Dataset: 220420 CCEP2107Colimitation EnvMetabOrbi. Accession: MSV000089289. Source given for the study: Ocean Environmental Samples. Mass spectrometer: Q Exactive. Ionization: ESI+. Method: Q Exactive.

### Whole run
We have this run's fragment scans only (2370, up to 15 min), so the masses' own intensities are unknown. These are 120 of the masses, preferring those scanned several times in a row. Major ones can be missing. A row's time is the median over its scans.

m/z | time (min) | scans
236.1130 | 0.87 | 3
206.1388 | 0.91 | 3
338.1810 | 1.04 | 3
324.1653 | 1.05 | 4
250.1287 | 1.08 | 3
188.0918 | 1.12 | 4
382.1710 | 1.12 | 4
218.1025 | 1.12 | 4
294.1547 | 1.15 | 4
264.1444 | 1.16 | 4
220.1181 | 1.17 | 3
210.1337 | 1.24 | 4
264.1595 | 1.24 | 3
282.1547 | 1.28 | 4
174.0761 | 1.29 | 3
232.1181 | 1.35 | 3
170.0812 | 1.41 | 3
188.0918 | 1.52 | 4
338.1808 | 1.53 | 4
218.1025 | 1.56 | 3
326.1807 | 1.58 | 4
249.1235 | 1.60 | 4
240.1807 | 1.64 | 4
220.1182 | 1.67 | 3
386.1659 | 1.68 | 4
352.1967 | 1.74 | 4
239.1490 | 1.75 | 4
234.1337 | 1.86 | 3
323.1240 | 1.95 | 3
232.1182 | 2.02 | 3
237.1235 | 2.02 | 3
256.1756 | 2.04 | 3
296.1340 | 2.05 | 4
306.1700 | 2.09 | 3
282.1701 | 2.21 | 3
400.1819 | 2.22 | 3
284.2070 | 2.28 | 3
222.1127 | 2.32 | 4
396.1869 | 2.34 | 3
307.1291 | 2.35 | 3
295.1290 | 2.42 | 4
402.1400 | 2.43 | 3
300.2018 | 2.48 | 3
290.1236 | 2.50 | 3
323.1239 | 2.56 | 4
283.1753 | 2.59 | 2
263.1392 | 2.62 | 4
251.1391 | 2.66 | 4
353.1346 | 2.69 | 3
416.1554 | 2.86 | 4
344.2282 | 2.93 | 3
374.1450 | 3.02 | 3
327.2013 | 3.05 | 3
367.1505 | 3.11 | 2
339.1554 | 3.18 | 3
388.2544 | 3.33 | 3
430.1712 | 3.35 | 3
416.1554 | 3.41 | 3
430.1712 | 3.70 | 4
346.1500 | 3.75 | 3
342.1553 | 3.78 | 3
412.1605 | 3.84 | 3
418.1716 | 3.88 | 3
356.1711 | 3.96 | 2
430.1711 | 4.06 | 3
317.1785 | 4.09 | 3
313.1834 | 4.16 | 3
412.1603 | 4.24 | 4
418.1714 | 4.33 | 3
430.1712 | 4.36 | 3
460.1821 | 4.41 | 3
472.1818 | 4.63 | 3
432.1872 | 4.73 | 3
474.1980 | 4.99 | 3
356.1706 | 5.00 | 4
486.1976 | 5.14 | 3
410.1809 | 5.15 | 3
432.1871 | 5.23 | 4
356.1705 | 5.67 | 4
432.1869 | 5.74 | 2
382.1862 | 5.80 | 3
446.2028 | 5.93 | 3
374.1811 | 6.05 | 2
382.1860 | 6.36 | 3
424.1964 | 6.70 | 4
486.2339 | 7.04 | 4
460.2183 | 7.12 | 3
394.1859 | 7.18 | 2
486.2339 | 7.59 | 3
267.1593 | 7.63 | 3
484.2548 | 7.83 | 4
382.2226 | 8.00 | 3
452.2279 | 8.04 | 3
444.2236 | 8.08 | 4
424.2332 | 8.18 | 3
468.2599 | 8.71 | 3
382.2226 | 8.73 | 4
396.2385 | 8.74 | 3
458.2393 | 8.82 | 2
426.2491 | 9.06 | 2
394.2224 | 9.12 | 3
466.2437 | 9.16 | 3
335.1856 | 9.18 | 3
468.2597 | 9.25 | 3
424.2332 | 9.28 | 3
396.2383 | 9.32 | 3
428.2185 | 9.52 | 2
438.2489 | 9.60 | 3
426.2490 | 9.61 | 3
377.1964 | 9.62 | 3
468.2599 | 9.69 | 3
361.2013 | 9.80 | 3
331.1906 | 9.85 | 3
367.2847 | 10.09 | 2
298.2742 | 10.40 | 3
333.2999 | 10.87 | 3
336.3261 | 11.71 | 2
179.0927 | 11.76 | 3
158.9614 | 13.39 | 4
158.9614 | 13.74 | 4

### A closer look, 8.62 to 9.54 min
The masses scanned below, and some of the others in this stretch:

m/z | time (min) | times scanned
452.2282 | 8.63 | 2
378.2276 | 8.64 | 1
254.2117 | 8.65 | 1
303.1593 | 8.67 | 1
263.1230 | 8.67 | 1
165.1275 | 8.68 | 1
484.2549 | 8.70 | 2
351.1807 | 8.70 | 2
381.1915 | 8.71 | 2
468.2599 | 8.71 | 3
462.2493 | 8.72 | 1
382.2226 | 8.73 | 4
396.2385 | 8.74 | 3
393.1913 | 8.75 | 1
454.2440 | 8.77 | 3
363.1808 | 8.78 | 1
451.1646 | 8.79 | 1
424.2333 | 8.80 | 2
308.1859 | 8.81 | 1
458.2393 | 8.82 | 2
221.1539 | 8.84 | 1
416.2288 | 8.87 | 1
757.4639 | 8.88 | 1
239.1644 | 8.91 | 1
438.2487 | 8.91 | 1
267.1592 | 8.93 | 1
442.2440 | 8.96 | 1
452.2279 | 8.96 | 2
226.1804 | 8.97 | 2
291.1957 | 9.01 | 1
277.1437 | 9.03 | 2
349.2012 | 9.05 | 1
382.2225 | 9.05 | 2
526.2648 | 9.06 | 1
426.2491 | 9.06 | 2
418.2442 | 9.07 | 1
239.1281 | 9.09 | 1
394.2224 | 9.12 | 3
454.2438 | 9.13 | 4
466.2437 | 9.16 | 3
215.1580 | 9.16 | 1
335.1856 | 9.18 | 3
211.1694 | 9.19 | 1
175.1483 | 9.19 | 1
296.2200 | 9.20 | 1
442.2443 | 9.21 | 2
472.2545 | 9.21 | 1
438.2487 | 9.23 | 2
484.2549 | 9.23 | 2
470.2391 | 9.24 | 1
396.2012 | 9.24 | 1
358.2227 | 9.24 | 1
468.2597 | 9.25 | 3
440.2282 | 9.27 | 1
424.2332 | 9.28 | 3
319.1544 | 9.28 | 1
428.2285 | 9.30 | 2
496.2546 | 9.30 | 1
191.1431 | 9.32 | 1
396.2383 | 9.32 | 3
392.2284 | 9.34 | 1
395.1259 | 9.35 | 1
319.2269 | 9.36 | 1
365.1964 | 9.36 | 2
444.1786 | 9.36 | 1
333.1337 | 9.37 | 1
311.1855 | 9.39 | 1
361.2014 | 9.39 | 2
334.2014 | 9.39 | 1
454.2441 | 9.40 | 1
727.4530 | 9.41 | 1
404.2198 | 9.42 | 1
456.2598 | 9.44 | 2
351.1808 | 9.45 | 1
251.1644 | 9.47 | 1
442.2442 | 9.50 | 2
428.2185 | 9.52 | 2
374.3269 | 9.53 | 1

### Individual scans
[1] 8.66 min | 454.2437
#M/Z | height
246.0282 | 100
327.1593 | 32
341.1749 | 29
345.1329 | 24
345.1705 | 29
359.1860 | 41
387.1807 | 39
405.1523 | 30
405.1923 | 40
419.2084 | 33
C23H36NO8+; most likely C23H32O8 as [M+NH4]+. No structure assigned. (p = 0.94).
Peak formulas, by exact mass: 327.1593 C20H23O4+ | 341.1749 C21H25O4+ | 345.1705 C20H25O5+ | 359.1860 C21H27O5+ | 387.1807 C22H27O6+ | 405.1923 C22H29O7+

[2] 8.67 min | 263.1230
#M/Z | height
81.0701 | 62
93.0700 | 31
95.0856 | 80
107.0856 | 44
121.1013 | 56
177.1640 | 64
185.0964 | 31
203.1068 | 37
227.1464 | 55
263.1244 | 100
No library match. No formula scored well. Neutral losses: HCl to 227.1464. Small ions: 121.1013 C9H13+, 107.0856 C8H11+, 95.0856 C7H11+, 93.0700 C7H9+, 81.0701 C6H9+.

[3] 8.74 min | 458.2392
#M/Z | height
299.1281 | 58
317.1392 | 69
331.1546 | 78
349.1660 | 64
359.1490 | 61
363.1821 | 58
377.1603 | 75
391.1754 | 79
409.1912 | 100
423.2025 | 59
C22H36NO9+; most likely C22H32O9 as [M+NH4]+. No structure assigned. (p = 0.94).
Peak formulas, by exact mass: 331.1546 C19H23O5+ | 349.1660 C19H25O6+ | 359.1490 C20H23O6+ | 377.1603 C20H25O7+ | 391.1754 C21H27O7+ | 423.2025 C22H31O8+

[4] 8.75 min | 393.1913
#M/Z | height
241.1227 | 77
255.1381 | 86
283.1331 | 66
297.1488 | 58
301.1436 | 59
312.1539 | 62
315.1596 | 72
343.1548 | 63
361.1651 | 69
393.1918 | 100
C21H29O7+; most likely C21H28O7 as [M+H]+. No structure assigned. (p = 0.83).
Peak formulas, by exact mass: 241.1227 C16H17O2+ | 255.1381 C17H19O2+ | 283.1331 C18H19O3+ | 297.1488 C19H21O3+ | 301.1436 C18H21O4+ | 315.1596 C19H23O4+ | 343.1548 C20H23O5+ | 361.1651 C20H25O6+ | 393.1918 C21H29O7+ precursor

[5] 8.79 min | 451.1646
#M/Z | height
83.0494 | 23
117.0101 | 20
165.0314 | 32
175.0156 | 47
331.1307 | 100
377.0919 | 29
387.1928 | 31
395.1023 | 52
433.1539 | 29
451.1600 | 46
Tentative composition C19H33O8P2+. (p = 0.61).
Peak formulas, by exact mass: 83.0494 C5H7O+ | 165.0314 C5H10O4P+ | 175.0156 C6H8O4P+ | 377.0919 C15H23O7P2+ | 395.1023 C15H25O8P2+ | 433.1539 C19H31O7P2+ | 451.1600 C19H33O8P2+ precursor

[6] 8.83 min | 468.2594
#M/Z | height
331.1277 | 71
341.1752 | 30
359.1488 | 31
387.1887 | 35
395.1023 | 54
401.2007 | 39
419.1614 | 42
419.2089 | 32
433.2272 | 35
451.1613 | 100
The ion is C24H38NO8+.

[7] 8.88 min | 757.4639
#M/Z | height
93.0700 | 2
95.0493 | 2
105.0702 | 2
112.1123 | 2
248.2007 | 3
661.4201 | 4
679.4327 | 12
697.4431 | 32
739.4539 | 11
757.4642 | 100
C42H65N2O10+; most likely C42H64N2O10 as [M+H]+. No structure assigned. (p = 0.70).
Peak formulas, by exact mass: 93.0700 C7H9+ | 95.0493 C6H7O+ | 105.0702 C8H9+ | 112.1123 C7H14N+ | 248.2007 C16H26NO+ | 661.4201 C40H57N2O6+ | 679.4327 C40H59N2O7+ | 697.4431 C40H61N2O8+ | 739.4539 C42H63N2O9+ | 757.4642 C42H65N2O10+ precursor
Chance of each structure for C42H64N2O10 [M+H]+: CNCCNCC1(O)C2OC(=O)C=C2C2C(CC3(O)C2(C)CCC2C3(O)CC3CC(C(C)C4CCCC4)CCC4C(O)CCC2(C=O)C34OC(C)=O)C1O (in silico), p=0.05 | CNCCNCC1(O)C2OC(=O)C=C2C2C(CC3(OC(C)=O)C2(C)CCC2C3(O)CC3CC(C(C)C4CCCC4)CCC4C(O)CCC2(C=O)C34O)C1O (in silico), p=0.03 | CNCCNCC1(O)C2OC(=O)C=C2C2C(CC3(O)C2(C)CCC2C3(O)CC3CC(C(C)C4CCCC4)CCC4C(OC(C)=O)CCC2(C=O)C34O)C1O (in silico), p=0.03 | other, p=0.89

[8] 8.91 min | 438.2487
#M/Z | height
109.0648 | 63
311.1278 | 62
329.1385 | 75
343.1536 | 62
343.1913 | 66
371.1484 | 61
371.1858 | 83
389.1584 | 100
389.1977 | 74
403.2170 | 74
C23H36NO7+; most likely C23H32O7 as [M+NH4]+. No structure assigned. (p = 0.97).
Peak formulas, by exact mass: 109.0648 C7H9O+ | 343.1536 C20H23O5+ | 343.1913 C21H27O4+ | 371.1858 C22H27O5+

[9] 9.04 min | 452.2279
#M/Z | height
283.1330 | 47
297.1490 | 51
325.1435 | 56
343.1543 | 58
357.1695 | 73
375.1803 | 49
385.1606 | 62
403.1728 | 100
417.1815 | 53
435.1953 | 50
C23H34NO8+; most likely C23H30O8 as [M+NH4]+. No structure assigned. (p = 0.96).
Peak formulas, by exact mass: 325.1435 C20H21O4+ | 343.1543 C20H23O5+ | 357.1695 C21H25O5+ | 375.1803 C21H27O6+

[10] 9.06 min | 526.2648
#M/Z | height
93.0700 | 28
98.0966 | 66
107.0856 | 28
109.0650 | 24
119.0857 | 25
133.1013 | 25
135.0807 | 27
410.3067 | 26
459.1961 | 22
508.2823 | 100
The ion is C26H40NO10+. (p = 0.93).
Peak formulas, by exact mass: 93.0700 C7H9+ | 107.0856 C8H11+ | 109.0650 C7H9O+ | 119.0857 C9H11+ | 133.1013 C10H13+ | 135.0807 C9H11O+

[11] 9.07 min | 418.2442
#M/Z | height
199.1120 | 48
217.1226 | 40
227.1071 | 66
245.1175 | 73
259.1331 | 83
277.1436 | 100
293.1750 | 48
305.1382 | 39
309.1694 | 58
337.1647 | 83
C20H36NO8+; most likely C20H32O8 as [M+NH4]+. No structure assigned. (p = 0.96).
Peak formulas, by exact mass: 199.1120 C14H15O+ | 217.1226 C14H17O2+ | 227.1071 C15H15O2+ | 293.1750 C17H25O4+ | 305.1382 C17H21O5+ | 309.1694 C17H25O5+ | 337.1647 C18H25O6+

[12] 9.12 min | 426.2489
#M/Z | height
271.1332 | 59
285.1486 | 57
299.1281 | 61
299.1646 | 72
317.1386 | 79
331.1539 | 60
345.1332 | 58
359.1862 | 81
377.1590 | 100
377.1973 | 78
C22H36NO7+; most likely C22H32O7 as [M+NH4]+. No structure assigned. (p = 0.96).
Peak formulas, by exact mass: 299.1646 C19H23O3+ | 331.1539 C19H23O5+ | 359.1862 C21H27O5+ | 377.1973 C21H29O6+

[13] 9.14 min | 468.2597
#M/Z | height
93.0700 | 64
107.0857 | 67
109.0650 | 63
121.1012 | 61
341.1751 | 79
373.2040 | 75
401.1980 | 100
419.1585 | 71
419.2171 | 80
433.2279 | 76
C24H38NO8+; most likely C24H34O8 as [M+NH4]+. No structure assigned. (p = 0.90).
Peak formulas, by exact mass: 93.0700 C7H9+ | 107.0857 C8H11+ | 109.0650 C7H9O+ | 121.1012 C9H13+ | 341.1751 C21H25O4+

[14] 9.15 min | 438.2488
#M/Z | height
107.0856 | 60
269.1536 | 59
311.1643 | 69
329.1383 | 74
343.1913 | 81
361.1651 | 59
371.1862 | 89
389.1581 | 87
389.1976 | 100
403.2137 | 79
C23H36NO7+; most likely C23H32O7 as [M+NH4]+. No structure assigned. (p = 0.93).
Peak formulas, by exact mass: 107.0856 C8H11+ | 311.1643 C20H23O3+ | 343.1913 C21H27O4+ | 361.1651 C20H25O6+ | 371.1862 C22H27O5+

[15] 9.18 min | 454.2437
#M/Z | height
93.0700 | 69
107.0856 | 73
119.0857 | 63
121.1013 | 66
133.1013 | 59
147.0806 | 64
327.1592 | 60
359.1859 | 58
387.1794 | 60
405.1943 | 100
C23H36NO8+; most likely C23H32O8 as [M+NH4]+. No structure assigned. (p = 0.98).
Peak formulas, by exact mass: 93.0700 C7H9+ | 107.0856 C8H11+ | 119.0857 C9H11+ | 121.1013 C9H13+ | 133.1013 C10H13+ | 147.0806 C10H11O+ | 327.1592 C20H23O4+ | 359.1859 C21H27O5+

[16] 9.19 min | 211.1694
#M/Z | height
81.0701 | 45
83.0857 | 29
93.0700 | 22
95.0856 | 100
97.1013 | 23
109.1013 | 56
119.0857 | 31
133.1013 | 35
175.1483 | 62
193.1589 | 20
Probably FA 13:1;O, C13H24O3, as [M+H-H2O]+. (p = 0.72).
Peak formulas, by exact mass: 81.0701 C6H9+ | 83.0857 C6H11+ | 93.0700 C7H9+ | 95.0856 C7H11+ | 97.1013 C7H13+ | 109.1013 C8H13+ | 133.1013 C10H13+ | 175.1483 C13H19+ | 193.1589 C13H21O+

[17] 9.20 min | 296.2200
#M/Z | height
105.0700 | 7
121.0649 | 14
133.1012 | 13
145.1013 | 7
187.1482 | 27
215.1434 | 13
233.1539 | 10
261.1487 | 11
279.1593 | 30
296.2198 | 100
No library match. No formula scored well.

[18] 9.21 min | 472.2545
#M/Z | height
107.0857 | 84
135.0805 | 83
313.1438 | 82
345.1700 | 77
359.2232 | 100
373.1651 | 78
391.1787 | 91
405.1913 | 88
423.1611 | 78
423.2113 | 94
C23H38NO9+; most likely C23H34O9 as [M+NH4]+. No structure assigned. (p = 0.86).
Peak formulas, by exact mass: 107.0857 C8H11+ | 135.0805 C9H11O+ | 345.1700 C20H25O5+ | 373.1651 C21H25O6+ | 405.1913 C22H29O7+

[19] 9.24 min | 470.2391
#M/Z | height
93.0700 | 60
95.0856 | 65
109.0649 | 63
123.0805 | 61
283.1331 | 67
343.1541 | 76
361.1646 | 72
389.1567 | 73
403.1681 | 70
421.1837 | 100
The ion is C23H36NO9+. (p = 0.99).
Peak formulas, by exact mass: 93.0700 C7H9+ | 95.0856 C7H11+ | 109.0649 C7H9O+ | 123.0805 C8H11O+ | 343.1541 C20H23O5+ | 361.1646 C20H25O6+

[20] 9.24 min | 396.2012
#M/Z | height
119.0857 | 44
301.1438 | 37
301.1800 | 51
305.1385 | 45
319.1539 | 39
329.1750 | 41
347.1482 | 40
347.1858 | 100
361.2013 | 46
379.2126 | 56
C20H30NO7+; most likely C20H26O7 as [M+NH4]+. No structure assigned. (p = 0.85).
Peak formulas, by exact mass: 119.0857 C9H11+ | 301.1438 C18H21O4+ | 301.1800 C19H25O3+ | 305.1385 C17H21O5+ | 319.1539 C18H23O5+
Chance of each structure for C20H26O7 [M+NH4]+: COC(=O)CC1OC(=O)C=C2C3(C)CCCC(C)(C(C)=O)C3C(O)C3OC213, p=0.11 | other, p=0.89

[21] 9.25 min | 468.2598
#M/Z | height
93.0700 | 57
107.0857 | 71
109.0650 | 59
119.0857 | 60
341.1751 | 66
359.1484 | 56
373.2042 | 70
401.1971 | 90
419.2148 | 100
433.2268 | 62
C24H38NO8+; most likely C24H34O8 as [M+NH4]+. No structure assigned. (p = 0.95).
Peak formulas, by exact mass: 93.0700 C7H9+ | 107.0857 C8H11+ | 109.0650 C7H9O+ | 119.0857 C9H11+ | 341.1751 C21H25O4+ | 401.1971 C23H29O6+

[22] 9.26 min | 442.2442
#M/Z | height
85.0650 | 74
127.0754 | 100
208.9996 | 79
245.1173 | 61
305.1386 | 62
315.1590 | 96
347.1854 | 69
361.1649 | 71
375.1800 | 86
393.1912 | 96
C22H36NO8+; most likely C22H32O8 as [M+NH4]+. No structure assigned. This scan alone may not settle the call. (p = 0.92).
Peak formulas, by exact mass: 85.0650 C5H9O+ | 127.0754 C7H11O2+ | 315.1590 C19H23O4+ | 347.1854 C20H27O5+ | 361.1649 C20H25O6+ | 375.1800 C21H27O6+ | 393.1912 C21H29O7+

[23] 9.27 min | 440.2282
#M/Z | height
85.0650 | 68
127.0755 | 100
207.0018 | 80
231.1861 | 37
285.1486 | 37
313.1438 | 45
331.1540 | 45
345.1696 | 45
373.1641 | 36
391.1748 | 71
The ion is C22H34NO8+. (p = 1.00).
Peak formulas, by exact mass: 85.0650 C5H9O+ | 127.0755 C7H11O2+ | 207.0018 C5H5NO8+• | 313.1438 C19H21O4+ | 331.1540 C19H23O5+ | 345.1696 C20H25O5+ | 373.1641 C21H25O6+ | 391.1748 C21H27O7+

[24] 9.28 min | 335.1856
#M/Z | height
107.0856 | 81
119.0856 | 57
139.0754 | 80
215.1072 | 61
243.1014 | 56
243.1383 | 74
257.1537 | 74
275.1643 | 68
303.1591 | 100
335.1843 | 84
The ion is C19H27O5+. (p = 1.00).
Peak formulas, by exact mass: 107.0856 C8H11+ | 119.0856 C9H11+ | 139.0754 C8H11O2+ | 215.1072 C14H15O2+ | 243.1383 C16H19O2+ | 257.1537 C17H21O2+ | 275.1643 C17H23O3+ | 303.1591 C18H23O4+ | 335.1843 C19H27O5+ precursor

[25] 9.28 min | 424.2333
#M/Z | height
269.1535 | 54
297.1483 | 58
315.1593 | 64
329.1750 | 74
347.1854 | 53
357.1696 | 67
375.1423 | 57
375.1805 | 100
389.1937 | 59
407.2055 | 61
C22H34NO7+; most likely C22H30O7 as [M+NH4]+. No structure assigned. (p = 0.97).
Peak formulas, by exact mass: 297.1483 C19H21O3+ | 315.1593 C19H23O4+ | 329.1750 C20H25O4+ | 347.1854 C20H27O5+ | 357.1696 C21H25O5+ | 375.1805 C21H27O6+

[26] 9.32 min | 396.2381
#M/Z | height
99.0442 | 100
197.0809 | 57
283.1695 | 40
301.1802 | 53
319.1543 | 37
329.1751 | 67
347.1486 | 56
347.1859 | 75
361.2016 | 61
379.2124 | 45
C21H34NO6+; most likely C21H30O6 as [M+NH4]+. No structure assigned. (p = 0.99).
Peak formulas, by exact mass: 99.0442 C5H7O2+ | 197.0809 C10H13O4+ | 283.1695 C19H23O2+ | 301.1802 C19H25O3+ | 319.1543 C18H23O5+ | 329.1751 C20H25O4+ | 347.1859 C20H27O5+ | 361.2016 C21H29O5+ | 379.2124 C21H31O6+

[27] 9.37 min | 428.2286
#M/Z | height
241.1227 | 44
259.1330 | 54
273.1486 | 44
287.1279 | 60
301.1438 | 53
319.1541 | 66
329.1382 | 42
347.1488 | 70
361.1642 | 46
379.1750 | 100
C21H34NO8+; most likely C21H30O8 as [M+NH4]+. No structure assigned. (p = 0.97).
Peak formulas, by exact mass: 301.1438 C18H21O4+ | 319.1541 C18H23O5+ | 329.1382 C19H21O5+ | 347.1488 C19H23O6+ | 361.1642 C20H25O6+ | 379.1750 C20H27O7+

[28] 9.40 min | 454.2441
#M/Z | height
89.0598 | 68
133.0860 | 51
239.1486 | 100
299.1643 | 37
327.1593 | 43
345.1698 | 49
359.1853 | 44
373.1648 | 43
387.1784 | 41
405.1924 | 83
C23H36NO8+; most likely C23H32O8 as [M+NH4]+. No structure assigned. (p = 0.99).
Peak formulas, by exact mass: 89.0598 C4H9O2+ | 133.0860 C6H13O3+ | 239.1486 C10H23O6+ | 327.1593 C20H23O4+ | 345.1698 C20H25O5+ | 359.1853 C21H27O5+ | 373.1648 C21H25O6+ | 405.1924 C22H29O7+

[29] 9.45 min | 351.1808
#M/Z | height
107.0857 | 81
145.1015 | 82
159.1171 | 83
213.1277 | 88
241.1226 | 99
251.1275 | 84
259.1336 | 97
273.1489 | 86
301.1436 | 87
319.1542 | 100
C19H27O6+; most likely C19H26O6 as [M+H]+. No structure assigned. (p = 0.85).
Peak formulas, by exact mass: 107.0857 C8H11+ | 145.1015 C11H13+ | 159.1171 C12H15+ | 213.1277 C15H17O+ | 241.1226 C16H17O2+ | 251.1275 C14H19O4+ | 259.1336 C16H19O3+ | 273.1489 C17H21O3+ | 301.1436 C18H21O4+ | 319.1542 C18H23O5+

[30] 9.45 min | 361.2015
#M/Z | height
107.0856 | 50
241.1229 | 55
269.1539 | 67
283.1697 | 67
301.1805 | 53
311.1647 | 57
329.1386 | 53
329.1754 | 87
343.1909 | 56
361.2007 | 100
Appears at about the same time as scan 26, and together they fit one molecule, C21H30O6, as [M+NH4]+ there and [M+H-H2O]+ here. The ion is then C21H29O5+.
Peak formulas, by exact mass: 107.0856 C8H11+ | 241.1229 C16H17O2+ | 269.1539 C18H21O2+ | 283.1697 C19H23O2+ | 301.1805 C19H25O3+ | 311.1647 C20H23O3+ | 329.1754 C20H25O4+ | 343.1909 C21H27O4+ | 361.2007 C21H29O5+ precursor

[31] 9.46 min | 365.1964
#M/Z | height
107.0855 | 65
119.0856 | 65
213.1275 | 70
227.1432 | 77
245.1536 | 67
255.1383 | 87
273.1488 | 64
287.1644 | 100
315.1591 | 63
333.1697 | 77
C20H29O6+; most likely C20H28O6 as [M+H]+. No structure assigned. (p = 0.85).
Peak formulas, by exact mass: 107.0855 C8H11+ | 119.0856 C9H11+ | 213.1275 C15H17O+ | 227.1432 C16H19O+ | 245.1536 C16H21O2+ | 255.1383 C17H19O2+ | 273.1488 C17H21O3+ | 287.1644 C18H23O3+ | 315.1591 C19H23O4+ | 333.1697 C19H25O5+

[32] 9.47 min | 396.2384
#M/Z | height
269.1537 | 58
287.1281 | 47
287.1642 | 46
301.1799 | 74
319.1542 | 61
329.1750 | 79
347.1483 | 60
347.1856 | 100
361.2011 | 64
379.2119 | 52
C21H34NO6+; most likely C21H30O6 as [M+NH4]+. No structure assigned. (p = 0.97).
Peak formulas, by exact mass: 269.1537 C18H21O2+ | 287.1642 C18H23O3+ | 301.1799 C19H25O3+ | 319.1542 C18H23O5+ | 329.1750 C20H25O4+ | 347.1856 C20H27O5+ | 361.2011 C21H29O5+ | 379.2119 C21H31O6+

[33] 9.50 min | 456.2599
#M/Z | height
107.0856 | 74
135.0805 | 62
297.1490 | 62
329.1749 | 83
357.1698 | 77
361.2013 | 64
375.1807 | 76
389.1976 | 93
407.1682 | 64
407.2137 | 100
C23H38NO8+; most likely C23H34O8 as [M+NH4]+. No structure assigned. (p = 0.96).
Peak formulas, by exact mass: 107.0856 C8H11+ | 135.0805 C9H11O+ | 329.1749 C20H25O4+ | 357.1698 C21H25O5+ | 361.2013 C21H29O5+ | 375.1807 C21H27O6+

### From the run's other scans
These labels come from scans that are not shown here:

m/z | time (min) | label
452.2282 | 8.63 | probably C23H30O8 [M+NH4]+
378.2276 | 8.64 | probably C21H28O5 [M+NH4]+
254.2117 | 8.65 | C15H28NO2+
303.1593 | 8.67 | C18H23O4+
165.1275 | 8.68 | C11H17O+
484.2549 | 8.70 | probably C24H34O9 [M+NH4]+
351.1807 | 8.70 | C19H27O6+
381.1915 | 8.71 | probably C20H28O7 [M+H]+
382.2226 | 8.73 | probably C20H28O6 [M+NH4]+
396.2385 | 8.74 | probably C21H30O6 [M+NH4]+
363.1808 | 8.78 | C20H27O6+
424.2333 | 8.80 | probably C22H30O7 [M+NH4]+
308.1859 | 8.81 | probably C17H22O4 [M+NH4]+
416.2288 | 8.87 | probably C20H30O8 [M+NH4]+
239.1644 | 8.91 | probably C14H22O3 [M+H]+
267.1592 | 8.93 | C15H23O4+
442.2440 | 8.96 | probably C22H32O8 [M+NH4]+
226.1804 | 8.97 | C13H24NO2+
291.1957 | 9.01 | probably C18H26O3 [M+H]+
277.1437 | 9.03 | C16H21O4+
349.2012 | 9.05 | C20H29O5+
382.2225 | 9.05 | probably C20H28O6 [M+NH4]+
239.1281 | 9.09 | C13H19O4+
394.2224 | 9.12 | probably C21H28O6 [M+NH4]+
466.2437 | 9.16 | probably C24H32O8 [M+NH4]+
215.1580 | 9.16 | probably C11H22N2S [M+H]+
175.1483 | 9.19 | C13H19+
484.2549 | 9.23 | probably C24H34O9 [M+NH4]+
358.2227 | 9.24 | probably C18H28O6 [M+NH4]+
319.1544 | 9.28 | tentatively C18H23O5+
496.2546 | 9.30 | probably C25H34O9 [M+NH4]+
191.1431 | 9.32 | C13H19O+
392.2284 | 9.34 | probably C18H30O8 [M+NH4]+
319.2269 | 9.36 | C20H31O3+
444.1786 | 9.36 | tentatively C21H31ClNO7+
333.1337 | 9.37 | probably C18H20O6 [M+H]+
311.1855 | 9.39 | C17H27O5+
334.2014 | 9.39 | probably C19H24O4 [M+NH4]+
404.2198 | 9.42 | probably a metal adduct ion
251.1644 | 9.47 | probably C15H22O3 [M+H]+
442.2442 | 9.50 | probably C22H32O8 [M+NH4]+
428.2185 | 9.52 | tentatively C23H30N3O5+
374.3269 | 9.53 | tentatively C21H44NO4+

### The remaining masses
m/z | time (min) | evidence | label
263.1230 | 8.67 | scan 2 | unassigned
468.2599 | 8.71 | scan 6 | probably C24H38NO8+
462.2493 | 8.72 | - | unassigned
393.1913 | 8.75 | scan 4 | probably C21H28O7 [M+H]+
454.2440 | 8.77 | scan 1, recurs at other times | probably C23H32O8 [M+NH4]+ (perhaps background, or a peak's tail)
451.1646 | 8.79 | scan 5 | tentatively C19H33O8P2+
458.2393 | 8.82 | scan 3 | probably C22H32O9 [M+NH4]+
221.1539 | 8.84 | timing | probably [M+H-H2O]+ of the molecule that gives 239.1644 (C14H22O3)
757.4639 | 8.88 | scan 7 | probably C42H64N2O10 [M+H]+
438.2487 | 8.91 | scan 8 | probably C23H32O7 [M+NH4]+
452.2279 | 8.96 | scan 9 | probably C23H30O8 [M+NH4]+
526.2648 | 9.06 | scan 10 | C26H40NO10+
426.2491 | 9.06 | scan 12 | probably C22H32O7 [M+NH4]+
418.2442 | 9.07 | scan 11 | probably C20H32O8 [M+NH4]+
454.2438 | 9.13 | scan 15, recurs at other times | probably C23H32O8 [M+NH4]+ (perhaps background, or a peak's tail)
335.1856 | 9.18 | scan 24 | C19H27O5+
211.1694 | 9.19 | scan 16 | likely FA 13:1;O, C13H24O3 [M+H-H2O]+
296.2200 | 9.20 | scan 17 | unassigned
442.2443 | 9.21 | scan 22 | probably C22H32O8 [M+NH4]+
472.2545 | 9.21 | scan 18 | probably C23H34O9 [M+NH4]+
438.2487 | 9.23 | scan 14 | probably C23H32O7 [M+NH4]+
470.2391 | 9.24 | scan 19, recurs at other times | C23H36NO9+ (perhaps background, or a peak's tail)
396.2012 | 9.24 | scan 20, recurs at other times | probably C20H26O7 [M+NH4]+ (perhaps background, or a peak's tail)
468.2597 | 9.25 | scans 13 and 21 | probably C24H34O8 [M+NH4]+
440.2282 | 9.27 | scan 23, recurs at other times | C22H34NO8+ (perhaps background, or a peak's tail)
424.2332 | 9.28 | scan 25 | probably C22H30O7 [M+NH4]+
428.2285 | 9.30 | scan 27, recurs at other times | probably C21H30O8 [M+NH4]+ (perhaps background, or a peak's tail)
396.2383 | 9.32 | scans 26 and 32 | probably C21H30O6 [M+NH4]+
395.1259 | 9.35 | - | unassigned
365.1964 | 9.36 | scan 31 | probably C20H28O6 [M+H]+
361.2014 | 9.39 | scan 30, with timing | probably [M+H-H2O]+ of the molecule that gives 396.2383 (C21H30O6)
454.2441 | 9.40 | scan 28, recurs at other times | probably C23H32O8 [M+NH4]+ (perhaps background, or a peak's tail)
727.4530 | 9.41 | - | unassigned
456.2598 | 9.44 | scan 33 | probably C23H34O8 [M+NH4]+
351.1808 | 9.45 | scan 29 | probably C19H26O6 [M+H]+

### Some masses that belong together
- At 8.91 min, 2 masses probably come from one molecule, C14H22O3: 239.1644 [M+H]+ and 221.1539 [M+H-H2O]+.
- At 9.32 min, 2 masses probably come from one molecule, C21H30O6: 396.2383 [M+NH4]+ and 361.2014 [M+H-H2O]+.